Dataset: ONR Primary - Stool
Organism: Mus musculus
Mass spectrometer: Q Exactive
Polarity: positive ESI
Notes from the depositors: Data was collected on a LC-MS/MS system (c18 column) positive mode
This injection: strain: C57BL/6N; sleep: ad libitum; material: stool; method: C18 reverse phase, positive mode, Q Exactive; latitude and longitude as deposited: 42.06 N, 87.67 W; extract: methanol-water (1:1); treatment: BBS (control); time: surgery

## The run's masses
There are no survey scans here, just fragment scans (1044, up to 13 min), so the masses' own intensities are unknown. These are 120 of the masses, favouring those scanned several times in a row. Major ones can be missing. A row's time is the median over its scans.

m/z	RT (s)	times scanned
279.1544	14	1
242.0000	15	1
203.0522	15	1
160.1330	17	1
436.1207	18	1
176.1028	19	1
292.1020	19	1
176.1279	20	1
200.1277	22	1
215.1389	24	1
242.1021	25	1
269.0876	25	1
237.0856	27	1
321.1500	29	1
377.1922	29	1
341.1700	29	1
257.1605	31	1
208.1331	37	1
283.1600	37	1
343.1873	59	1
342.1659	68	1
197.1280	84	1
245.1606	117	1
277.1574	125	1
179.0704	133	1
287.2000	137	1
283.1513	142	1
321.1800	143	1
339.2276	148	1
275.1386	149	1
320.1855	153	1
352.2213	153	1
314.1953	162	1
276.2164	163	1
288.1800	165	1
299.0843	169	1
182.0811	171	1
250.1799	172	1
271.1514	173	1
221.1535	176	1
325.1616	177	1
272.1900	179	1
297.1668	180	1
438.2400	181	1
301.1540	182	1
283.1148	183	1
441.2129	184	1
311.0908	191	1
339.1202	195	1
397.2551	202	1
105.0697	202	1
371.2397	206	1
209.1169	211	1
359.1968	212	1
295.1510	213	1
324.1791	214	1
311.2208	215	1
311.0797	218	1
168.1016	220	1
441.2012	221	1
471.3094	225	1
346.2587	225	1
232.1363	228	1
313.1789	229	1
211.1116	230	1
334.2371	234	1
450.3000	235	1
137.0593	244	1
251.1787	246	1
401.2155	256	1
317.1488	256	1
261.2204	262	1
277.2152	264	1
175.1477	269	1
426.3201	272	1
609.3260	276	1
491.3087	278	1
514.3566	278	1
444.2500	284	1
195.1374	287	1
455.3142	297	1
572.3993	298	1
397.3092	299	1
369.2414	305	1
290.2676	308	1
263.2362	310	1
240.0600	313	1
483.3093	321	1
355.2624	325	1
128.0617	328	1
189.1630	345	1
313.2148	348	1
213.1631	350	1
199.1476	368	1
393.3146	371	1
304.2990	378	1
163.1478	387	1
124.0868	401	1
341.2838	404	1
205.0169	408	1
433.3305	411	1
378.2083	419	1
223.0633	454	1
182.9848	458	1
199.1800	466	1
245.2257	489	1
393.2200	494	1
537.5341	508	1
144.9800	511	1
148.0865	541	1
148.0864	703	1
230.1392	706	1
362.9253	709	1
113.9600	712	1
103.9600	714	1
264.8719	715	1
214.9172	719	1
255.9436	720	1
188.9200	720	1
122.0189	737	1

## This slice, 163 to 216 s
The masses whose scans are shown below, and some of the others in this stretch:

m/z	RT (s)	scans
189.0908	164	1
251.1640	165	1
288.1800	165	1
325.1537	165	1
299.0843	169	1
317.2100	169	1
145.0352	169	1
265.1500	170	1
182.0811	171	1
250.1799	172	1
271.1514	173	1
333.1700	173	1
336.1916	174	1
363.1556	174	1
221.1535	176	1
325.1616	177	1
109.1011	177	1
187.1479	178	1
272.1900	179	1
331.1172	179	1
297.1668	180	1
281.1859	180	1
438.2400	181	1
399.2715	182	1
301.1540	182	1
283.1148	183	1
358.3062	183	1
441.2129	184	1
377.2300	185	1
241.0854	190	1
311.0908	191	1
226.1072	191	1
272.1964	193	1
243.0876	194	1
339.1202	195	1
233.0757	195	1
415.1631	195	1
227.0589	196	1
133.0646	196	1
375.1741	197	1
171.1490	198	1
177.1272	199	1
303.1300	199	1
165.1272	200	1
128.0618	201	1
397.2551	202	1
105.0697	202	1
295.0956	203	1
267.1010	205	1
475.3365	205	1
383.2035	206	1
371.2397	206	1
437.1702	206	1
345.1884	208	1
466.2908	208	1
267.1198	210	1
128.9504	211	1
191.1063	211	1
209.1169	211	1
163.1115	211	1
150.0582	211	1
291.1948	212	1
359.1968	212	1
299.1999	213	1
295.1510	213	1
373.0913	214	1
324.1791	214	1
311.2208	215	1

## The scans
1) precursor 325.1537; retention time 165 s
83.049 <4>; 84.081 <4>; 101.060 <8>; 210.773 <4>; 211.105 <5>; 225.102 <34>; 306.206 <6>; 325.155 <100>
Tentative composition C19H21N2O3+. This ion alone may not settle the call. (p = 0.62).
Peak formulas, by exact mass: 83.049: C5H7O+ | 84.081: C5H10N+ | 101.060: C5H9O2+ | 225.102: C14H13N2O+ | 325.155: C19H21N2O3+ (precursor)

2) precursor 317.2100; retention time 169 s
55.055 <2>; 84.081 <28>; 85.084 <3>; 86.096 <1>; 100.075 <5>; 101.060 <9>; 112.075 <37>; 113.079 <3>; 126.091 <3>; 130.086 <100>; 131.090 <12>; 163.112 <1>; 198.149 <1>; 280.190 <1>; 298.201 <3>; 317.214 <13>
Small ions: 112.075 C6H10NO+, 101.060 C5H9O2+, 100.075 C5H10NO+, 84.081 C5H10N+. Often a marker: 84.081 (lysine or pipecolate immonium); isomers are possible.

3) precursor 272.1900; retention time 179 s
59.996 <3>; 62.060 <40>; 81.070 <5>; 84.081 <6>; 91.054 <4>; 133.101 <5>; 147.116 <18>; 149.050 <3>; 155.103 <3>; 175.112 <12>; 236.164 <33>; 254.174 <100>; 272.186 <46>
Small ions: 84.081 C5H10N+, 62.060 C2H8NO+.

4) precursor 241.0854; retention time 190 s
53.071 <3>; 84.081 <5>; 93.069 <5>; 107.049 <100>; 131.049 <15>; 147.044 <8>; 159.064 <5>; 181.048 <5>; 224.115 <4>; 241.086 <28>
Ion C15H13O3+, likely [M+H]+ of C15H12O3; structure open. (p = 0.75).
Ranked candidates: Phenoxodiol, Oc1ccc(C2=Cc3ccc(O)cc3OC2)cc1 as [M+H]+, p=0.26 | 6a,11a-dihydro-6H-[1]benzofuro[3,2-c]chromen-3-ol, Oc1ccc2c(c1)OCC1c3ccccc3OC21 as [M+H]+, p=0.06 | tetrahydrodaidzein, Oc1ccc(C2COc3cc(O)ccc3C2O)cc1 as [M+H-H2O]+, p=0.04 | 4-(2H-chromen-3-yl)benzene-1,3-diol, Oc1ccc(C2=Cc3ccccc3OC2)c(O)c1 as [M+H]+, p=0.04 | something else, p=0.60
Peak formulas, by exact mass: 93.069: C7H9+ | 107.049: C7H7O+ | 131.049: C9H7O+ | 147.044: C9H7O2+ (loss of C6H6O) | 241.086: C15H13O3+ (precursor)

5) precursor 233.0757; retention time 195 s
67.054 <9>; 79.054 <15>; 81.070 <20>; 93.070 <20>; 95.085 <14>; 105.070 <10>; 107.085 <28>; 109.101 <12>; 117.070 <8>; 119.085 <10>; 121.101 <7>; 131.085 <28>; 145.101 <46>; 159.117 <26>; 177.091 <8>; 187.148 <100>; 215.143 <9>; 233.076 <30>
Small ions: 145.101 C11H13+, 131.085 C10H11+, 119.085 C9H11+, 117.070 C9H9+, 107.085 C8H11+, 105.070 C8H9+, 93.070 C7H9+, 81.070 C6H9+, 79.054 C6H7+, 67.054 C5H7+.

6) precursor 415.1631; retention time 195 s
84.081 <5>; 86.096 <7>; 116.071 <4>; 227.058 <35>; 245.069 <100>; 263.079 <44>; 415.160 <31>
Candidate ion formulas, none certain: C17H27N4O6S+, score 0.11. Small ions: 86.096 C5H12N+, 84.081 C5H10N+.

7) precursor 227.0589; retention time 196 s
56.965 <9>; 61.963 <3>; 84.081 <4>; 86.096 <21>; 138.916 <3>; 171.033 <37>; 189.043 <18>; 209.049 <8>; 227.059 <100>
Reads as metal adduct ion. A better scan would help confirm this. (p = 0.95)

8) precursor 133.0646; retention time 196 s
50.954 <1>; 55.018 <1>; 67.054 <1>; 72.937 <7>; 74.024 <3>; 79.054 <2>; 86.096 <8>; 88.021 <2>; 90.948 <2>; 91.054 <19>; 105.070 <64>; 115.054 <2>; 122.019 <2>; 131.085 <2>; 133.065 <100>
Losses from the precursor: CO to 105.070, C2H2O to 91.054. Small ions: 105.070 C8H9+, 91.054 C7H7+, 86.096 C5H12N+. Often a marker: 91.054 (benzyl or tropylium); isomers are possible.

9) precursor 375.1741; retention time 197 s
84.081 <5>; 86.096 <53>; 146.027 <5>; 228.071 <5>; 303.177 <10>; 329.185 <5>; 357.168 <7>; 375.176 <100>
Candidate ion formulas, none certain: C20H27N2O3S+, score 0.18. Small ions: 86.096 C5H12N+, 84.081 C5H10N+. Often a marker: 86.096 (leucine or isoleucine immonium); isomers are possible.

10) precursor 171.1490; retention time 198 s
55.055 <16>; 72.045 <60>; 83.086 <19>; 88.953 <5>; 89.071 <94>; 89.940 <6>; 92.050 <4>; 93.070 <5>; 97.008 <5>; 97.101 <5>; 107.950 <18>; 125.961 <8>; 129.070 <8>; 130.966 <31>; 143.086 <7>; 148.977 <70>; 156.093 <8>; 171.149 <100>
Tentatively 3-Cyclohexyl-1,1-dimethylurea, CN(C)C(=O)NC1CCCCC1 (C9H18N2O, [M+H]+). (p = 0.58).
Ranked candidates for C9H18N2O [M+H]+: 3-Cyclohexyl-1,1-dimethylurea, CN(C)C(=O)NC1CCCCC1, p=0.58 | something else, p=0.42
Peak formulas, by exact mass: 55.055: C4H7+ | 72.045: C3H6NO+ (loss of C6H13N) | 83.086: C6H11+ (loss of C3H8N2O) | 89.071: C3H9N2O+ (loss of C6H10) | 92.050: C6H6N+ | 93.070: C7H9+ | 97.101: C7H13+ (loss of C2H6N2O) | 171.149: C9H19N2O+ (precursor)

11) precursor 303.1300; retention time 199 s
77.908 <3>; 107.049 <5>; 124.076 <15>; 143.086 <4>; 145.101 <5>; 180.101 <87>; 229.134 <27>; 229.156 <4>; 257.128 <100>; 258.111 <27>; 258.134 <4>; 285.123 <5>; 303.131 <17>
Small ions: 145.101 C11H13+, 124.076 C7H10NO+.

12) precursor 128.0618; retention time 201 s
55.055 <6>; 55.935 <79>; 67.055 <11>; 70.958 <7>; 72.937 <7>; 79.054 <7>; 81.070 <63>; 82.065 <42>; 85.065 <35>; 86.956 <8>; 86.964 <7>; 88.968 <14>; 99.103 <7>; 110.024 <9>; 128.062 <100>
Small ions: 67.055 C5H7+.

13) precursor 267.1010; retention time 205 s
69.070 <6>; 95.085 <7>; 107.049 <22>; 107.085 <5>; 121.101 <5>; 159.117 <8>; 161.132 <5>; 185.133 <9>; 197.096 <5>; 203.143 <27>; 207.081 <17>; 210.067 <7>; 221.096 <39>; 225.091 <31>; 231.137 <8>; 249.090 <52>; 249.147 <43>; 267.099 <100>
Losses from the precursor: H2O to 249.090, C2H2O to 225.091, CH2O2 to 221.096, C2H4O2 to 207.081. Small ions: 159.117 C12H15+, 121.101 C9H13+, 107.049 C7H7O+, 95.085 C7H11+, 69.070 C5H9+.

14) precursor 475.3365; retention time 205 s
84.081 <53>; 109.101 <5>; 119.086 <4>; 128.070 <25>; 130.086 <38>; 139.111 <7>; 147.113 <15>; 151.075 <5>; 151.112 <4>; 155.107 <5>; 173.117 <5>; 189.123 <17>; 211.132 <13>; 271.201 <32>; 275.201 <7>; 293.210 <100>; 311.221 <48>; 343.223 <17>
Tentative composition C24H47N2O7+. (p = 0.59).
Peak formulas, by exact mass: 84.081: C5H10N+ | 109.101: C8H13+ | 119.086: C9H11+ | 128.070: C6H10NO2+ | 130.086: C6H12NO2+ | 139.111: C9H15O+ | 147.113: C6H15N2O2+ | 151.075: C9H11O2+ | 151.112: C10H15O+ | 173.117: C9H17O3+ | 189.123: C8H17N2O3+ | 211.132: C12H19O3+ | 271.201: C14H27N2O3+ | 311.221: C18H31O4+ | 343.223: C17H31N2O5+

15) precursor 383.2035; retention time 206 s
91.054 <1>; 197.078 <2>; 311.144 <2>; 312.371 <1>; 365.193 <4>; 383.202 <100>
Composition C18H32NaO7+; not identified further. (p = 0.92).
Peak formulas, by exact mass: 91.054: C7H7+ | 197.078: C8H14NaO4+ | 365.193: C18H30NaO6+ (loss of H2O) | 383.202: C18H32NaO7+ (precursor)

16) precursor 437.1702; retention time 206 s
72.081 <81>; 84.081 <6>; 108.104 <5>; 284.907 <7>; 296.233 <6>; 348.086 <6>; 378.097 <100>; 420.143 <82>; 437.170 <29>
Tentative composition C24H25N2O6+. (p = 0.82).
Peak formulas, by exact mass: 72.081: C4H10N+ | 84.081: C5H10N+ | 348.086: C20H14NO5+ (loss of C4H11NO) | 378.097: C21H16NO6+ (loss of C3H9N) | 420.143: C24H22NO6+ (loss of NH3) | 437.170: C24H25N2O6+ (precursor)

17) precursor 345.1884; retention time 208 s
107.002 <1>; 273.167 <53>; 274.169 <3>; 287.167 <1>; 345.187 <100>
Ion C15H30NaO7+, likely [M+Na]+ of C15H30O7; structure open. A better scan would help confirm this. (p = 0.87).
Ranked candidates for C15H30O7 [M+Na]+: CC(O)COC(C)COC(C)COC(C)COCCC(=O)O, p=0.18 | CC(O)COC(C)COC(C)COC(C)COC(C)C(=O)O (in silico), p=0.10 | CCCCOCCOCCOCCOCCOCCC(=O)O, p=0.06 | something else, p=0.66
Peak formulas, by exact mass: 273.167: C12H26NaO5+ (loss of C3H4O2) | 345.187: C15H30NaO7+ (precursor)

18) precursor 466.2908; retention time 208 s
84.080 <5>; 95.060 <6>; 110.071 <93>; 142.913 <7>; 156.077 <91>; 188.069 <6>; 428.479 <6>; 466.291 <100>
Tentative composition C24H40N3O6+. (p = 0.64). Likely class: Carboxylic acids and derivatives.
Peak formulas, by exact mass: 84.080: C5H10N+ | 95.060: C5H7N2+ | 110.071: C5H8N3+ | 156.077: C6H10N3O2+ | 466.291: C24H40N3O6+ (precursor)

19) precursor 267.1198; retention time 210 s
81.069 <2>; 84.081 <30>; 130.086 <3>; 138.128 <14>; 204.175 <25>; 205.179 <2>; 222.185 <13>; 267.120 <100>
Small ions: 84.081 C5H10N+, 81.069 C6H9+. Often a marker: 84.081 (lysine or pipecolate immonium); isomers are possible.

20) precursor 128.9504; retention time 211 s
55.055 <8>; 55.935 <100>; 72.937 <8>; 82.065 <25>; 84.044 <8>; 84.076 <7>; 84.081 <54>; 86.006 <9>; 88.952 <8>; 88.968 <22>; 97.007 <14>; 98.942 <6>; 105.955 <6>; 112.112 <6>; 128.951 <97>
Reads as inorganic or metal-containing ion. (p = 0.80)

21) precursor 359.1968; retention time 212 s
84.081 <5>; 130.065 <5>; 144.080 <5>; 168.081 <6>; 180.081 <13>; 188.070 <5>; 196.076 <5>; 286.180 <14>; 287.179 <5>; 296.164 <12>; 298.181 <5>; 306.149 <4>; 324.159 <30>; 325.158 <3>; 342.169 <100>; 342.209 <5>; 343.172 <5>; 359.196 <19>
Ion C20H27N2O4+, likely [M+H]+ of C20H26N2O4; structure open. (p = 0.88).
Ranked candidates for C20H26N2O4 [M+H]+: O=C(O)CCCCCCCC1NC(C(=O)O)Cc2c1[nH]c1ccccc21 (in silico), p=0.17 | something else, p=0.83
Peak formulas, by exact mass: 84.081: C5H10N+ | 130.065: C9H8N+ | 144.080: C10H10N+ | 168.081: C12H10N+ | 180.081: C13H10N+ | 188.070: C11H10NO2+ | 196.076: C13H10NO+ | 286.180: C18H24NO2+ (loss of C2H3NO2) | 296.164: C19H22NO2+ (loss of CH5NO2) | 298.181: C19H24NO2+ (loss of CH3NO2) | 306.149: C20H20NO2+ (loss of 2 H2O + NH3) | 324.159: C20H22NO3+ (loss of H2O + NH3) | 342.169: C20H24NO4+ (loss of NH3) | 359.196: C20H27N2O4+ (precursor)

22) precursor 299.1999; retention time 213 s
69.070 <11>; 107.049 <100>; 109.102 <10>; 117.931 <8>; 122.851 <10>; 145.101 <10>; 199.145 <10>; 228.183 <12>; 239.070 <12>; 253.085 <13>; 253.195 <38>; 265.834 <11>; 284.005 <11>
Composition C20H27O2+; not identified further. A better scan would help confirm this. (p = 0.95).
Peak formulas, by exact mass: 69.070: C5H9+ | 107.049: C7H7O+ | 109.102: C8H13+ | 145.101: C11H13+ | 253.195: C19H25+ (loss of CH2O2)

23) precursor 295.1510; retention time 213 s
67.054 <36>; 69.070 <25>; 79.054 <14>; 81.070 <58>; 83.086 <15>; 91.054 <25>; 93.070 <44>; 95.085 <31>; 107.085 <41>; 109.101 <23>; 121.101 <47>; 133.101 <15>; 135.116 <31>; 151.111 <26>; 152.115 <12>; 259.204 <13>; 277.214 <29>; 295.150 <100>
Tentative composition C14H24NaO5+. (p = 0.52).
Peak formulas, by exact mass: 67.054: C5H7+ | 69.070: C5H9+ | 79.054: C6H7+ | 81.070: C6H9+ | 83.086: C6H11+ | 91.054: C7H7+ | 93.070: C7H9+ | 95.085: C7H11+ | 107.085: C8H11+ | 109.101: C8H13+ | 121.101: C9H13+ | 133.101: C10H13+ | 135.116: C10H15+ | 151.111: C10H15O+ | 295.150: C14H24NaO5+ (precursor)

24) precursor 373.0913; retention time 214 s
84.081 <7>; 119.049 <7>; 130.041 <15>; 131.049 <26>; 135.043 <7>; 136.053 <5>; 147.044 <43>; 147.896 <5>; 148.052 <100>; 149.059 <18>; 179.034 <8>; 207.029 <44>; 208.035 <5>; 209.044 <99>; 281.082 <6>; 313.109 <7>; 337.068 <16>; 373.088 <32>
Ion C19H17O8+, likely [M+H]+ of C19H16O8; structure open. (p = 0.99). Likely class: Coumarinolignans.
Ranked candidates for C19H16O8 [M+H]+: COc1c2c(cc3ccc(=O)oc13)OC(c1ccc(O)c(O)c1)C(CO)O2, p=0.12 | COc1cc2ccc(=O)oc2c2c1OC(c1ccc(O)c(O)c1)C(CO)O2 (in silico), p=0.06 | COc1cc2ccc(=O)oc2c2c1OC(CO)C(c1ccc(O)c(O)c1)O2 (in silico), p=0.04 | something else, p=0.78
Peak formulas, by exact mass: 119.049: C8H7O+ | 130.041: C9H6O+• | 131.049: C9H7O+ | 135.043: C8H7O2+ | 147.044: C9H7O2+ | 148.052: C9H8O2+• | 149.059: C9H9O2+ | 179.034: C9H7O4+ | 207.029: C10H7O5+ | 209.044: C10H9O5+ | 281.082: C17H13O4+ (loss of C2H4O4) | 337.068: C19H13O6+ (loss of 2 H2O) | 373.088: C19H17O8+ (precursor)

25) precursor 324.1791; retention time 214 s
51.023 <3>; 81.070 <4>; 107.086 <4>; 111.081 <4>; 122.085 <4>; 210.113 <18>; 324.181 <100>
Tentative composition C17H26NO5+. A better scan would help confirm this. (p = 0.68).
Peak formulas, by exact mass: 51.023: C4H3+ | 81.070: C6H9+ | 107.086: C8H11+ | 111.081: C7H11O+ | 210.113: C11H16NO3+ | 324.181: C17H26NO5+ (precursor)

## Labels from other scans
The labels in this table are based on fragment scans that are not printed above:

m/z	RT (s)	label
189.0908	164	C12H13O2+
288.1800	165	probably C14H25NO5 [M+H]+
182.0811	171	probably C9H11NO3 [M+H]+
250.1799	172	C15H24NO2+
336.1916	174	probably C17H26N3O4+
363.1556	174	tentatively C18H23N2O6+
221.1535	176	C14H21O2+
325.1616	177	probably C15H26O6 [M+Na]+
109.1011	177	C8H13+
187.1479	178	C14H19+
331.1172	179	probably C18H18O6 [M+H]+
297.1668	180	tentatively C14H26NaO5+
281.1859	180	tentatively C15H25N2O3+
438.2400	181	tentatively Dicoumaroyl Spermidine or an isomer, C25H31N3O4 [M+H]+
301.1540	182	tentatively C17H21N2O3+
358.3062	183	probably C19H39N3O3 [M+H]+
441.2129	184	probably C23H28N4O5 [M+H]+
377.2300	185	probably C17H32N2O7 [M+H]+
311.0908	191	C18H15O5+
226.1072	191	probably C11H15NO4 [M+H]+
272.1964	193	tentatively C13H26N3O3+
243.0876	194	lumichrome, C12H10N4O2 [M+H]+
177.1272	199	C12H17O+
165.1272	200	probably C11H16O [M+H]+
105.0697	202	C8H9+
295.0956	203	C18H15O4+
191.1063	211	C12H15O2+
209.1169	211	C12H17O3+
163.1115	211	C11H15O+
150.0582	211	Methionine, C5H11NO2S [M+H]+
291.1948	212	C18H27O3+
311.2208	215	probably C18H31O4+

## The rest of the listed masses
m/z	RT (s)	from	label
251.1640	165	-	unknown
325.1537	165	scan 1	tentatively C19H21N2O3+
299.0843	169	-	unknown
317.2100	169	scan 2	unknown
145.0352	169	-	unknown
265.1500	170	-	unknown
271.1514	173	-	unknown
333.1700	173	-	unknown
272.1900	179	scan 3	unknown
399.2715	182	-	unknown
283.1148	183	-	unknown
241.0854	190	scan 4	probably C15H12O3 [M+H]+
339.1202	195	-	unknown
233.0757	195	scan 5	unknown
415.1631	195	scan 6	unknown
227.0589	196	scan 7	probably a metal adduct ion
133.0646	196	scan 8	unknown
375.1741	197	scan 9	unknown
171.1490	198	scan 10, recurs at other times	tentatively 3-Cyclohexyl-1,1-dimethylurea, C9H18N2O [M+H]+ (perhaps background, or a peak's tail)
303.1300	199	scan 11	unknown
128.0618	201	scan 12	unknown
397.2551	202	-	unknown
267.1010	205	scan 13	unknown
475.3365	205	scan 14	tentatively C24H47N2O7+
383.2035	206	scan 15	C18H32NaO7+
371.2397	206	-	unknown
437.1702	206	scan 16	tentatively C24H25N2O6+
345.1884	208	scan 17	probably C15H30O7 [M+Na]+
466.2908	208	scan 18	tentatively C24H40N3O6+
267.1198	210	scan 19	unknown
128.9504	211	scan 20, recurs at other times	probably an inorganic or metal-containing ion (perhaps background, or a peak's tail)
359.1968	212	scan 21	probably C20H26N2O4 [M+H]+
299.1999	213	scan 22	probably C20H27O2+
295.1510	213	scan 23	tentatively C14H24NaO5+
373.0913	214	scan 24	probably C19H16O8 [M+H]+
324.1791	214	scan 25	tentatively C17H26NO5+